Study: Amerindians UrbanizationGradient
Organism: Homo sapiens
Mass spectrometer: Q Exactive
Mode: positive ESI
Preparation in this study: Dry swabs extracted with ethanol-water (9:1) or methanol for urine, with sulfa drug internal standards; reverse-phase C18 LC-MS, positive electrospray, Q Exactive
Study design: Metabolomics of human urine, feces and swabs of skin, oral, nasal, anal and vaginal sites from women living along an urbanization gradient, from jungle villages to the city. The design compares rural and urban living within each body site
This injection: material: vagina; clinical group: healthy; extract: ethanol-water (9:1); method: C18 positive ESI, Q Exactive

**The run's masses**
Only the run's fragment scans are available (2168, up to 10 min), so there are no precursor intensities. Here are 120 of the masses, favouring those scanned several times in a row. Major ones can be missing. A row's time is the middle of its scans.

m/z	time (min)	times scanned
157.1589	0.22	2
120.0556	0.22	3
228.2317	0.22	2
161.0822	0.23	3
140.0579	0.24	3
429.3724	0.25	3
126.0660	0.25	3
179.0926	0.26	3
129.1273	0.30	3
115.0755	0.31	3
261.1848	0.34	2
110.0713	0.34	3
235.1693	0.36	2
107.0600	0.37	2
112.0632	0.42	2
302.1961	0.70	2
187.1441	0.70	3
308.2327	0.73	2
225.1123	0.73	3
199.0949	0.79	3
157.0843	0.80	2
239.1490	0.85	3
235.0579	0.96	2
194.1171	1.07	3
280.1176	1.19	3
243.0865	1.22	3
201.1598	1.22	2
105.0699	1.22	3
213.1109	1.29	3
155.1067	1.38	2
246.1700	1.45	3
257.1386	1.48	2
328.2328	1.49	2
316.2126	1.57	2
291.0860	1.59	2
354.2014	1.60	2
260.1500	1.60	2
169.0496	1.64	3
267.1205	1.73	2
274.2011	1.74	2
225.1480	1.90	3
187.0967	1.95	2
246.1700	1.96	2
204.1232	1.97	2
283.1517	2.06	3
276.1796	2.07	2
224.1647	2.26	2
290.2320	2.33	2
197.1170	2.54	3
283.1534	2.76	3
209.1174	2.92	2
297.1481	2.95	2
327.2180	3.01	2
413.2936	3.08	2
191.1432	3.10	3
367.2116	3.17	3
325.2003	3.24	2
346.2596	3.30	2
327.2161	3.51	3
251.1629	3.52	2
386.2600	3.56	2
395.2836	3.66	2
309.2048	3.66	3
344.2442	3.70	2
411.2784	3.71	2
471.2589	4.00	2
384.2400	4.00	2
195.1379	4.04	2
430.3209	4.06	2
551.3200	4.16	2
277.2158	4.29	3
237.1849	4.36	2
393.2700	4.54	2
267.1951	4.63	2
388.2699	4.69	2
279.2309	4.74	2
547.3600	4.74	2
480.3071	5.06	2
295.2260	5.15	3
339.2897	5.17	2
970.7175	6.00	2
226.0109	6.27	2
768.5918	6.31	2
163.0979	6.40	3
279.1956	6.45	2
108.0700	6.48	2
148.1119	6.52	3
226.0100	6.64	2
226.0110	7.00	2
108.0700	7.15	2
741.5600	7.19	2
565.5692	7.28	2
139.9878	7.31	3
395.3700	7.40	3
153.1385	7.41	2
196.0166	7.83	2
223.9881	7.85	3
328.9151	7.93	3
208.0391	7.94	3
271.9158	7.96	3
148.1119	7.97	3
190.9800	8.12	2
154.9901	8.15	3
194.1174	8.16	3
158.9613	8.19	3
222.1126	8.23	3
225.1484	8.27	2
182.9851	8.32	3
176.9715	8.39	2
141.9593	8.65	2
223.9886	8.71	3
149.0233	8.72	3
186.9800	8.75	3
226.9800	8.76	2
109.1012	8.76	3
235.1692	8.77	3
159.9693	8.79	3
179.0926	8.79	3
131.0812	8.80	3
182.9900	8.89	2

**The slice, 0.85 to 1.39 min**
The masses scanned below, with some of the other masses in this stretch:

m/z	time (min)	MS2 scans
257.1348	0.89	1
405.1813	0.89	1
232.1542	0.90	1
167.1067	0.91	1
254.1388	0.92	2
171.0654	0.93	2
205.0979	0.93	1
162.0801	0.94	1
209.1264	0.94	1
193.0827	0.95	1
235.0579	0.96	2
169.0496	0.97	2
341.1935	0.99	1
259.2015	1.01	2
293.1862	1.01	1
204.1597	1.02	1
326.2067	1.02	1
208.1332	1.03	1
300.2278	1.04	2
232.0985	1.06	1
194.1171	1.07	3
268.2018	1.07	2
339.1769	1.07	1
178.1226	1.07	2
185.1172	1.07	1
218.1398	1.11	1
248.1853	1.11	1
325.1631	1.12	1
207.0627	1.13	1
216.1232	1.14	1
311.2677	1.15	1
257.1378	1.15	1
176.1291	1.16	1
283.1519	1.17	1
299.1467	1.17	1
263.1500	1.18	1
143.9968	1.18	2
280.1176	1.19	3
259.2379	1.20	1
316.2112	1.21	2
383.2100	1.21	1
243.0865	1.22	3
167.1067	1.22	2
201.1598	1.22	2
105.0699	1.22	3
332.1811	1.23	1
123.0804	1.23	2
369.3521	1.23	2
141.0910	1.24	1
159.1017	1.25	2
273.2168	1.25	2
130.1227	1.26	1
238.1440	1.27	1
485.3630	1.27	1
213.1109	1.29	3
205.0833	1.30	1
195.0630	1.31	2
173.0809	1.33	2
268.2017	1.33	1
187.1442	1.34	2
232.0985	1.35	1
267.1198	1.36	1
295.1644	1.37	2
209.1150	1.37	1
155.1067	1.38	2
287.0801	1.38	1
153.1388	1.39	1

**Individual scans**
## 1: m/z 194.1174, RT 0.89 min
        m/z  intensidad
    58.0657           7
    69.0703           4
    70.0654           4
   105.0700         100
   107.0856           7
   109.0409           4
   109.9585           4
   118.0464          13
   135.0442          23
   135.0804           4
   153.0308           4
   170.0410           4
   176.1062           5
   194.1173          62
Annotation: Composition C11H16NO2+; not identified further.
Assigned peaks: m/z 58.0657 C3H8N+ (C8H8O2 lost); m/z 105.0700 C8H9+ (C3H7NO2 lost); m/z 107.0856 C8H11+ (C3H5NO2 lost); m/z 135.0442 C8H7O2+ (C3H9N lost); m/z 135.0804 C9H11O+ (C2H5NO lost); m/z 176.1062 C11H14NO+ (H2O lost); m/z 194.1173 C11H16NO2+ (precursor)

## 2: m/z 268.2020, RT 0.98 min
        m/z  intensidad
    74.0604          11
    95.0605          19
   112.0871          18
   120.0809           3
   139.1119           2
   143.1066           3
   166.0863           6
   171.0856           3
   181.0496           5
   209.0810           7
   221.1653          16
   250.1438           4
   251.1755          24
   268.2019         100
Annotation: Composition C14H26N3O2+; not identified further.
Assigned peaks: m/z 74.0604 C3H8NO+ (C11H18N2O lost); m/z 95.0605 C5H7N2+ (C9H19NO2 lost); m/z 112.0871 C5H10N3+ (C9H16O2 lost); m/z 120.0809 C8H10N+ (C6H16N2O2 lost); m/z 139.1119 C9H15O+ (C5H11N3O lost); m/z 143.1066 C8H15O2+ (C6H11N3 lost); m/z 166.0863 C9H12NO2+ (C5H14N2 lost); m/z 221.1653 C13H21N2O+ (CH5NO lost); m/z 251.1755 C14H23N2O2+ (NH3 lost); m/z 268.2019 C14H26N3O2+ (precursor)

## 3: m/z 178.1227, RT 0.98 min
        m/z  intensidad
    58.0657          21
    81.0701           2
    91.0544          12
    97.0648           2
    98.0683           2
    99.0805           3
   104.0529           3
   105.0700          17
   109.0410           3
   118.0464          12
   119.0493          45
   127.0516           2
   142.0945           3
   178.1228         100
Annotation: Composition C11H16NO+; not identified further.
Candidates for C11H16NO [M]+, with the chance of each: 0.16 (2-formylphenyl)methyl-trimethylazanium, C[N+](C)(C)Cc1ccccc1C=O; 0.09 trimethyl(phenacyl)azanium, C[N+](C)(C)CC(=O)c1ccccc1; 0.06 (3-formylphenyl)methyl-trimethylazanium, C[N+](C)(C)Cc1cccc(C=O)c1; 0.69 not listed
Assigned peaks: m/z 58.0657 C3H8N+ (C8H8O lost); m/z 81.0701 C6H9+ (C5H7NO lost); m/z 91.0544 C7H7+ (C4H9NO lost); m/z 97.0648 C6H9O+ (C5H7N lost); m/z 99.0805 C6H11O+ (C5H5N lost); m/z 105.0700 C8H9+ (C3H7NO lost); m/z 119.0493 C8H7O+ (C3H9N lost); m/z 178.1228 C11H16NO+ (precursor)

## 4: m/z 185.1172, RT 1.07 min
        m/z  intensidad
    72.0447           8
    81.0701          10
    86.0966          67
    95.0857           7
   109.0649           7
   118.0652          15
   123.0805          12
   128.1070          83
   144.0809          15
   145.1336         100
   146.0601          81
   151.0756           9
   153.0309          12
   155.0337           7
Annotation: Fragments with one fitting formula: 95.0857 C7H11+, 81.0701 C6H9+. No formula scored well. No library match.

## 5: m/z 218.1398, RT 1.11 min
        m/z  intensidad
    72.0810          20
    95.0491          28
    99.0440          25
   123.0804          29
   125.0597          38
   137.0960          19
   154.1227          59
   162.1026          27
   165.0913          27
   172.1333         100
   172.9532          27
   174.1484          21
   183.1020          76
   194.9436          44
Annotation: Composition C10H20NO4+; not identified further.
Assigned peaks: m/z 72.0810 C4H10N+ (C6H10O4 lost); m/z 95.0491 C6H7O+; m/z 99.0440 C5H7O2+ (C5H13NO2 lost); m/z 125.0597 C7H9O2+; m/z 137.0960 C9H13O+; m/z 154.1227 C9H16NO+ (CH2O2 + H2O lost); m/z 165.0913 C10H13O2+ (2 H2O + NH3 lost); m/z 172.1333 C9H18NO2+ (CH2O2 lost); m/z 174.1484 C9H20NO2+ (CO2 lost); m/z 183.1020 C10H15O3+ (H2O + NH3 lost)

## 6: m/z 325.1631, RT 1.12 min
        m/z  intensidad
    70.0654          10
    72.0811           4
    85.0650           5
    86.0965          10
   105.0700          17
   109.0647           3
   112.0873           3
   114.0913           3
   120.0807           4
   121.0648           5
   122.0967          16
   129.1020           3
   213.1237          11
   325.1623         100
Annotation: Fragments with one fitting formula: 122.0967 C8H12N+, 120.0807 C8H10N+, 105.0700 C8H9+, 86.0965 C5H12N+, 85.0650 C5H9O+, 72.0811 C4H10N+, 70.0654 C4H8N+. No formula scored well. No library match.

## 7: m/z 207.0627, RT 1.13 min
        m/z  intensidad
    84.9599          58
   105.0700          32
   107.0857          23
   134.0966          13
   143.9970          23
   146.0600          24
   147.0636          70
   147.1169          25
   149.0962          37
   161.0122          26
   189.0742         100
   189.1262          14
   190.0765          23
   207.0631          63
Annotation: Composition C9H12NaO4+; not identified further. Another ion of the same compound would help confirm this. Some main peaks are unassigned, so the spectrum may be mixed.

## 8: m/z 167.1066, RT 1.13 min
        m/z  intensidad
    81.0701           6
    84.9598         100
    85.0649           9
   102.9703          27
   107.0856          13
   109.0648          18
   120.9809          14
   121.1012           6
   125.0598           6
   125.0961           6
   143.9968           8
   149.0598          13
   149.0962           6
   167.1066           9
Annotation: Ion C10H15O2+, likely [M+H]+ of C10H14O2; structure open. Some main peaks are unassigned, so the spectrum may be mixed.

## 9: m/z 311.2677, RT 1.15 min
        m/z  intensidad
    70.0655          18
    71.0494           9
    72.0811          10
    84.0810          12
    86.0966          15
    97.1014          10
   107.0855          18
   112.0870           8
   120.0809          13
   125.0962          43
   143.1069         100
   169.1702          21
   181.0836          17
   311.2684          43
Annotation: Fragments with one fitting formula: 169.1702 C10H21N2+, 107.0855 C8H11+, 97.1014 C7H13+, 86.0966 C5H12N+, 84.0810 C5H10N+, 72.0811 C4H10N+, 71.0494 C4H7O+, 70.0655 C4H8N+. Formula candidates: C18H35N2O2+, score 0.45. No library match.

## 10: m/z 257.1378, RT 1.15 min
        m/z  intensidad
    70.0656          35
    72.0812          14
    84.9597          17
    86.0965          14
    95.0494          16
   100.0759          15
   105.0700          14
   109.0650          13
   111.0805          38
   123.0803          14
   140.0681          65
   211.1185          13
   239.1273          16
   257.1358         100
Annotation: Neutral losses: H2O to 239.1273, C6H10O4 to 111.0805. Fragments with one fitting formula: 105.0700 C8H9+, 100.0759 C5H10NO+, 95.0494 C6H7O+, 86.0965 C5H12N+, 72.0812 C4H10N+, 70.0656 C4H8N+. No formula scored well. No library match.

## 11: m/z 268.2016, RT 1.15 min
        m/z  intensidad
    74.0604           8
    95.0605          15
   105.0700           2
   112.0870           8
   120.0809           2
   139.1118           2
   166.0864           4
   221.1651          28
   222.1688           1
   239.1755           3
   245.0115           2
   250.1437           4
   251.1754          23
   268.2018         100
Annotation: Composition C14H26N3O2+; not identified further.
Assigned peaks: m/z 74.0604 C3H8NO+ (C11H18N2O lost); m/z 95.0605 C5H7N2+ (C9H19NO2 lost); m/z 105.0700 C8H9+ (C6H17N3O2 lost); m/z 112.0870 C5H10N3+ (C9H16O2 lost); m/z 120.0809 C8H10N+ (C6H16N2O2 lost); m/z 139.1118 C9H15O+ (C5H11N3O lost); m/z 166.0864 C9H12NO2+ (C5H14N2 lost); m/z 221.1651 C13H21N2O+ (CH5NO lost); m/z 239.1755 C13H23N2O2+ (CH3N lost); m/z 251.1754 C14H23N2O2+ (NH3 lost); m/z 268.2018 C14H26N3O2+ (precursor)

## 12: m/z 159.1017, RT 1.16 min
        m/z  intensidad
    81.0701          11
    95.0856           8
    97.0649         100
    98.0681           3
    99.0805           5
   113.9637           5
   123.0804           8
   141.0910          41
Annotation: Ion C8H15O3+, likely [M+H]+ of C8H14O3; structure open.
Assigned peaks: m/z 81.0701 C6H9+ (C2H6O3 lost); m/z 95.0856 C7H11+ (CH2O2 + H2O lost); m/z 97.0649 C6H9O+ (C2H6O2 lost); m/z 99.0805 C6H11O+ (C2H4O2 lost); m/z 141.0910 C8H13O2+ (H2O lost)

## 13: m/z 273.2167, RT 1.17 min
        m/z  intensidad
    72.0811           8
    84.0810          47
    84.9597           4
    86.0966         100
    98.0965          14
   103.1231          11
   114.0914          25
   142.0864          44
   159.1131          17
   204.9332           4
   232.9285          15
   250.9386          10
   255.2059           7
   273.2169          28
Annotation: Ion formula probably C14H29N2O3+.
Assigned peaks: m/z 72.0811 C4H10N+; m/z 84.0810 C5H10N+ (C9H19NO3 lost); m/z 86.0966 C5H12N+ (C9H17NO3 lost); m/z 98.0965 C6H12N+ (C8H17NO3 lost); m/z 103.1231 C5H15N2+ (C9H14O3 lost); m/z 114.0914 C6H12NO+ (C8H17NO2 lost); m/z 142.0864 C7H12NO2+ (C7H17NO lost); m/z 159.1131 C7H15N2O2+ (C7H14O lost); m/z 255.2059 C14H27N2O2+ (H2O lost); m/z 273.2169 C14H29N2O3+ (precursor)

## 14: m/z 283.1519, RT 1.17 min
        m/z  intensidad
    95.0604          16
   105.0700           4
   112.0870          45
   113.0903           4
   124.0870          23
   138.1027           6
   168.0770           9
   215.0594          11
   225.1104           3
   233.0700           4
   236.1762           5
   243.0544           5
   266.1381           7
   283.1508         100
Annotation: Ion formula probably C13H24NaO5+. This scan alone may not settle the call.

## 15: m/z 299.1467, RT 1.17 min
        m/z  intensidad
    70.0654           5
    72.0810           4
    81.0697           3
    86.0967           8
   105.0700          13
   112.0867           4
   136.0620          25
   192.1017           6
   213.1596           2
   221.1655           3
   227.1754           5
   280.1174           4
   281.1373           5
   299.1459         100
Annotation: Neutral losses: H2O to 281.1373. Formula candidates: C11H19N6O4+, score 0.66. If right, neutral C11H18N6O4, [M+H]+. Assuming C11H19N6O4+: fragment formulas: 281.1373 C11H17N6O3+, 136.0620 C5H6N5+, 112.0867 C5H10N3+, 86.0967 C5H12N+, 81.0697 C6H9+, 72.0810 C4H10N+, 70.0654 C4H8N+. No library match.

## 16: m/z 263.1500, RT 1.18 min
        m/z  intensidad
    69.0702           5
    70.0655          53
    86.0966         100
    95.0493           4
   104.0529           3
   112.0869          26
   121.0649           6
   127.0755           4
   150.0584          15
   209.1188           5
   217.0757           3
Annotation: Fragments with one fitting formula: 86.0966 C5H12N+, 70.0655 C4H8N+, 69.0702 C5H9+. Formula candidates: C13H19N4O2+, score 0.10. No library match.

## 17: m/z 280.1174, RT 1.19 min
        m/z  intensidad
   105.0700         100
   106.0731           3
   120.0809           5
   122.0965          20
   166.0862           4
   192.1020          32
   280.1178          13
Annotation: Composition C14H18NO5+; not identified further. Likely class: Carboxylic acids and derivatives.
Assigned peaks: m/z 105.0700 C8H9+ (C6H9NO5 lost); m/z 120.0809 C8H10N+ (C6H8O5 lost); m/z 122.0965 C8H12N+ (C6H6O5 lost); m/z 192.1020 C11H14NO2+ (C3H4O3 lost); m/z 280.1178 C14H18NO5+ (precursor)

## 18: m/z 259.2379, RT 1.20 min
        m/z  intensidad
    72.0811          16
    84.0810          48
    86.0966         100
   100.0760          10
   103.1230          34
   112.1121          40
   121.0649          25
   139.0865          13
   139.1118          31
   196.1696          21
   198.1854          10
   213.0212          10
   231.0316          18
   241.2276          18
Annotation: Ion formula probably C14H31N2O2+.
Assigned peaks: m/z 72.0811 C4H10N+ (C10H21NO2 lost); m/z 84.0810 C5H10N+ (C9H21NO2 lost); m/z 86.0966 C5H12N+ (C9H19NO2 lost); m/z 100.0760 C5H10NO+ (C9H21NO lost); m/z 103.1230 C5H15N2+ (C9H16O2 lost); m/z 112.1121 C7H14N+ (C7H17NO2 lost); m/z 121.0649 C8H9O+; m/z 139.1118 C9H15O+; m/z 196.1696 C12H22NO+; m/z 198.1854 C12H24NO+ (C2H7NO lost); m/z 241.2276 C14H29N2O+ (H2O lost)

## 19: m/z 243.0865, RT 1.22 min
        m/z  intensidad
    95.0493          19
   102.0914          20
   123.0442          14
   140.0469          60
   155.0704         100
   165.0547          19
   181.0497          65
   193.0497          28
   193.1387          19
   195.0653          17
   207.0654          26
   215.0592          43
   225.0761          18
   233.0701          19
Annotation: Ion C11H15O6+, likely [M+H]+ of C11H14O6; structure open. Likely class: Organooxygen compounds.
Candidates for C11H14O6 [M+H]+, with the chance of each: 0.48 2,3-dihydroxy-1-(4-hydroxy-3,5-dimethoxyphenyl)propan-1-one, COc1cc(C(=O)C(O)CO)cc(OC)c1O; 0.04 methyl 2-hydroxy-2-(4-hydroxy-3,5-dimethoxyphenyl)acetate, COC(=O)C(O)c1cc(OC)c(O)c(OC)c1; 0.48 not listed
Assigned peaks: m/z 95.0493 C6H7O+ (C5H8O5 lost); m/z 123.0442 C7H7O2+ (C4H8O4 lost); m/z 140.0469 C7H8O3+•; m/z 155.0704 C8H11O3+ (C3H4O3 lost); m/z 165.0547 C9H9O3+ (C2H6O3 lost); m/z 181.0497 C9H9O4+ (C2H6O2 lost); m/z 193.0497 C10H9O4+; m/z 195.0653 C10H11O4+ (CH4O2 lost); m/z 207.0654 C11H11O4+ (2 H2O lost); m/z 225.0761 C11H13O5+ (H2O lost)

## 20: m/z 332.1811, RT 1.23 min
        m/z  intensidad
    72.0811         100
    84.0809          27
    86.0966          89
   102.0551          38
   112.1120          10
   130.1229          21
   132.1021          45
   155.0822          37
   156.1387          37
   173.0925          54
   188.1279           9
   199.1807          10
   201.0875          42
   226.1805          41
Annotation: Ion C14H26N3O6+, likely [M+H]+ of C14H25N3O6; structure open.
Assigned peaks: m/z 72.0811 C4H10N+; m/z 84.0809 C5H10N+; m/z 86.0966 C5H12N+; m/z 102.0551 C4H8NO2+; m/z 112.1120 C7H14N+; m/z 130.1229 C7H16NO+; m/z 132.1021 C6H14NO2+; m/z 155.0822 C7H11N2O2+ (C7H15NO4 lost); m/z 156.1387 C9H18NO+ (C5H8N2O5 lost); m/z 173.0925 C7H13N2O3+ (C7H13NO3 lost); m/z 188.1279 C9H18NO3+ (C5H8N2O3 lost); m/z 199.1807 C11H23N2O+ (C3H3NO5 lost); m/z 201.0875 C8H13N2O4+ (C6H13NO2 lost); m/z 226.1805 C13H24NO2+ (CH2N2O4 lost)

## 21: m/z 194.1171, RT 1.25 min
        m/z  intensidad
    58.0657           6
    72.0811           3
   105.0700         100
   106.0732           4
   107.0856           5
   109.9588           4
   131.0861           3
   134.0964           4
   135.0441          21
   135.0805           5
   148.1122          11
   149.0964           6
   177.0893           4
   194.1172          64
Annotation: Composition C11H16NO2+; not identified further.
Assigned peaks: m/z 58.0657 C3H8N+ (C8H8O2 lost); m/z 105.0700 C8H9+ (C3H7NO2 lost); m/z 107.0856 C8H11+ (C3H5NO2 lost); m/z 134.0964 C9H12N+ (C2H4O2 lost); m/z 135.0441 C8H7O2+ (C3H9N lost); m/z 135.0805 C9H11O+ (C2H5NO lost); m/z 148.1122 C10H14N+ (CH2O2 lost); m/z 149.0964 C10H13O+ (CH3NO lost); m/z 194.1172 C11H16NO2+ (precursor)

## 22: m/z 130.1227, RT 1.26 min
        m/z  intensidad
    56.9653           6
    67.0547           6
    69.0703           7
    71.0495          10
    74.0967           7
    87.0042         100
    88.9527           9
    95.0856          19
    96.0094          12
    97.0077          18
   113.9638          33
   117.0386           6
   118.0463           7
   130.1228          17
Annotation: Composition C7H16NO+; not identified further. Some main peaks are unassigned, so the spectrum may be mixed.

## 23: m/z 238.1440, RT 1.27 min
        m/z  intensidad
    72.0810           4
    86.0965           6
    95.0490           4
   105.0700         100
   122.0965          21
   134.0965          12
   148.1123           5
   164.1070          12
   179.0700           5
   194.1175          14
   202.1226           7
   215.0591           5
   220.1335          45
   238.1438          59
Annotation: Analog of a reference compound (OCC(O)C(O)C(O)CNCCc1ccccc1); mass difference -18.0106, -H2O. That gives C13H20NO3+. Reads as water lost: an anhydro form, or an in-source dehydration ion of the same compound. The scaffold is a hypothesis.
Assigned peaks: m/z 105.0700 C8H9+ (C5H11NO3 lost); m/z 122.0965 C8H12N+ (C5H8O3 lost); m/z 134.0965 C9H12N+ (C4H8O3 lost); m/z 148.1123 C10H14N+ (C3H6O3 lost); m/z 164.1070 C10H14NO+ (C3H6O2 lost); m/z 202.1226 C13H16NO+ (2 H2O lost); m/z 220.1335 C13H18NO2+ (H2O lost); m/z 238.1438 C13H20NO3+ (precursor)

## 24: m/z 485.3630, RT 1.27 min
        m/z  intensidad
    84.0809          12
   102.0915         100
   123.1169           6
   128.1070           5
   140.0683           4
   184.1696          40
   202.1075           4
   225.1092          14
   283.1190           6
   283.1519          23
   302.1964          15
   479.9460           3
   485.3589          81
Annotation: Fragments with one fitting formula: 123.1169 C9H15+, 84.0809 C5H10N+. No formula scored well. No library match.

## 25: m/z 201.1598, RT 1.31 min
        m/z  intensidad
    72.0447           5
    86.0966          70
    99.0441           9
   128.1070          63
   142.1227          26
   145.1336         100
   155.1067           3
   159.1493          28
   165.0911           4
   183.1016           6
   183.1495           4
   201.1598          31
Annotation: Level 2: C10H20N2O2 | [M+H]+ | CCC(=O)NCCCCCNC(C)=O.
Assigned peaks: m/z 72.0447 C3H6NO+ (C7H15NO lost); m/z 86.0966 C5H12N+ (C5H9NO2 lost); m/z 128.1070 C7H14NO+ (C3H7NO lost); m/z 142.1227 C8H16NO+ (*CCCCCNC(=O)CC); m/z 145.1336 C7H17N2O+ (*NCCCCCNC(C)=O); m/z 159.1493 C8H19N2O+ (C2H2O lost); m/z 183.1495 C10H19N2O+ (H2O lost); m/z 201.1598 C10H21N2O2+ (precursor)

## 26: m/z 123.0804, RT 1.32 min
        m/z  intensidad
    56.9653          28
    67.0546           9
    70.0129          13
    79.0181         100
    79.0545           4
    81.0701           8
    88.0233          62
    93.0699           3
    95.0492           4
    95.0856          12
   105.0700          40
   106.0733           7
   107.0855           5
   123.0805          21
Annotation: Ion C8H11O+, likely [M+H]+ of C8H10O; structure open.
Assigned peaks: m/z 67.0546 C5H7+ (C3H4O lost); m/z 79.0181 C5H3O+ (C3H8 lost); m/z 79.0545 C6H7+ (C2H4O lost); m/z 81.0701 C6H9+ (C2H2O lost); m/z 95.0856 C7H11+ (CO lost); m/z 105.0700 C8H9+ (H2O lost)

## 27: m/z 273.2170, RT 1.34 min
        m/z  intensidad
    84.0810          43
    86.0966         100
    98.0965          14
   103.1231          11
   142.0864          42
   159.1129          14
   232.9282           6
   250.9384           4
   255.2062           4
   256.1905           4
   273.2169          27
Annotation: Ion C14H29N2O3+, likely [M+H]+ of C14H28N2O3; structure open.
Assigned peaks: m/z 84.0810 C5H10N+ (C9H19NO3 lost); m/z 86.0966 C5H12N+ (C9H17NO3 lost); m/z 98.0965 C6H12N+ (C8H17NO3 lost); m/z 103.1231 C5H15N2+ (C9H14O3 lost); m/z 142.0864 C7H12NO2+ (C7H17NO lost); m/z 159.1129 C7H15N2O2+ (C7H14O lost); m/z 255.2062 C14H27N2O2+ (H2O lost); m/z 273.2169 C14H29N2O3+ (precursor)

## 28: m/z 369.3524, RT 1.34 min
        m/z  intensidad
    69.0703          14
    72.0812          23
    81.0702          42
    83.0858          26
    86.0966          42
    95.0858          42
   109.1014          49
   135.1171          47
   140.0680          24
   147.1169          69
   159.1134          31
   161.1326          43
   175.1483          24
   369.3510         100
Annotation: Fragments with one fitting formula: 161.1326 C12H17+, 147.1169 C11H15+, 135.1171 C10H15+, 109.1014 C8H13+, 95.0858 C7H11+, 86.0966 C5H12N+, 83.0858 C6H11+, 81.0702 C6H9+, 72.0812 C4H10N+, 69.0703 C5H9+. No formula scored well. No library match.

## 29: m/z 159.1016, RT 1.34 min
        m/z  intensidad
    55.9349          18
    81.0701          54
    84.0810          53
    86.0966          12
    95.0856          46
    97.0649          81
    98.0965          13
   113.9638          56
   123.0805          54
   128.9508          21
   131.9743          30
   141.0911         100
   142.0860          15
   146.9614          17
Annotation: Neutral losses: H2O to 141.0911, CH2O2 + H2O to 95.0856. Fragments with one fitting formula: 98.0965 C6H12N+, 95.0856 C7H11+, 86.0966 C5H12N+, 84.0810 C5H10N+, 81.0701 C6H9+. No formula scored well. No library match.

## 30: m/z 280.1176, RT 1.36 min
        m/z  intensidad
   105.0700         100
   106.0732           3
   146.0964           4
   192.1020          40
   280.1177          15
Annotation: Ion C14H18NO5+, likely [M+H]+ of C14H17NO5; structure open. Likely class: Carboxylic acids and derivatives.
Assigned peaks: m/z 105.0700 C8H9+ (C6H9NO5 lost); m/z 192.1020 C11H14NO2+ (C3H4O3 lost); m/z 280.1177 C14H18NO5+ (precursor)

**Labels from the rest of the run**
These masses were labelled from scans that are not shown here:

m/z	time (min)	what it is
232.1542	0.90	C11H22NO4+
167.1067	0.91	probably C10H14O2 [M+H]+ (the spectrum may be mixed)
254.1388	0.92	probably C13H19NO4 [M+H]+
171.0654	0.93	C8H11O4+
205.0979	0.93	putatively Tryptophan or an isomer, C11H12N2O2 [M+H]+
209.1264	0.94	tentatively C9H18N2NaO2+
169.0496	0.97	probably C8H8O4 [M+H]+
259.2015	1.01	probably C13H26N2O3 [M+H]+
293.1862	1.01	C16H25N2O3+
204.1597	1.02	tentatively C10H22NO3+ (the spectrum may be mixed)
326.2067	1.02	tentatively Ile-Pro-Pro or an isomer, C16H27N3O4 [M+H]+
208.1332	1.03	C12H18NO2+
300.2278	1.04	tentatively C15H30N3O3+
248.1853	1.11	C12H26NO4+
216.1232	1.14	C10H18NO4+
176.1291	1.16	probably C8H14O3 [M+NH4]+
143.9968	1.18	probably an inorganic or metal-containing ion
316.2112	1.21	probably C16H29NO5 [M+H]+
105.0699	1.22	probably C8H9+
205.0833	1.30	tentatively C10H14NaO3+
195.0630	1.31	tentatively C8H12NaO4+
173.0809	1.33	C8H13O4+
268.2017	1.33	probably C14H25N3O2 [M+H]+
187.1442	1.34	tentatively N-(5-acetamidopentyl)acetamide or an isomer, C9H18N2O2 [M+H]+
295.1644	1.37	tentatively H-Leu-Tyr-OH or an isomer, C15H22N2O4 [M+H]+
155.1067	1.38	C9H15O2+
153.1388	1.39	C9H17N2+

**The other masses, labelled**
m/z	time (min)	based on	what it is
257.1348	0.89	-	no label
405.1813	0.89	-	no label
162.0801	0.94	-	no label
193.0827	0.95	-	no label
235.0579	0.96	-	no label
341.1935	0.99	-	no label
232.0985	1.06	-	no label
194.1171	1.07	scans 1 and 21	C11H16NO2+
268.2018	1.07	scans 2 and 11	C14H26N3O2+
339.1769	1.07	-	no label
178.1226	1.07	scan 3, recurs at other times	C11H16NO+ (perhaps background, or a peak's tail)
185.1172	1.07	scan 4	no label
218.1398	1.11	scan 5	C10H20NO4+
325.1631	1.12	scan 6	no label
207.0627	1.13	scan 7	probably C9H12NaO4+ (the spectrum may be mixed)
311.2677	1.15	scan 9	no label
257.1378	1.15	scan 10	no label
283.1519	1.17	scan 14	tentatively C13H24NaO5+
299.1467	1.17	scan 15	no label
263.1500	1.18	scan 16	no label
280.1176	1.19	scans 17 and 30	probably C14H17NO5 [M+H]+
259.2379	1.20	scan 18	tentatively C14H31N2O2+
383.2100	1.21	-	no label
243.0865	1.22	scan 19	probably C11H14O6 [M+H]+
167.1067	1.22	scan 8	probably C10H14O2 [M+H]+ (the spectrum may be mixed)
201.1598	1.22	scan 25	putatively CCC(=O)NCCCCCNC(C)=O, C10H20N2O2 [M+H]+
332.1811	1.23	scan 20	probably C14H25N3O6 [M+H]+
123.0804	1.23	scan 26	probably C8H10O [M+H]+
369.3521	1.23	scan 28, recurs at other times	no label (perhaps background, or a peak's tail)
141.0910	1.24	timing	probably [M+H-H2O]+ of the molecule that gives 159.1017 (C8H14O3)
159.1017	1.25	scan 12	probably C8H14O3 [M+H]+
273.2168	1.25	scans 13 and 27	probably C14H28N2O3 [M+H]+
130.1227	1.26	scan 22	probably C7H16NO+ (the spectrum may be mixed)
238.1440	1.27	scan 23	C13H20NO3+
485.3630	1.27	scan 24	no label
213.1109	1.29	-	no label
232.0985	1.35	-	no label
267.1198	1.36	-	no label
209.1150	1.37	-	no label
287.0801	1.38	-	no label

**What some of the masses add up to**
- At 1.25 min, 2 masses probably come from one molecule, C8H14O3: 159.1017 [M+H]+ and 141.0910 [M+H-H2O]+.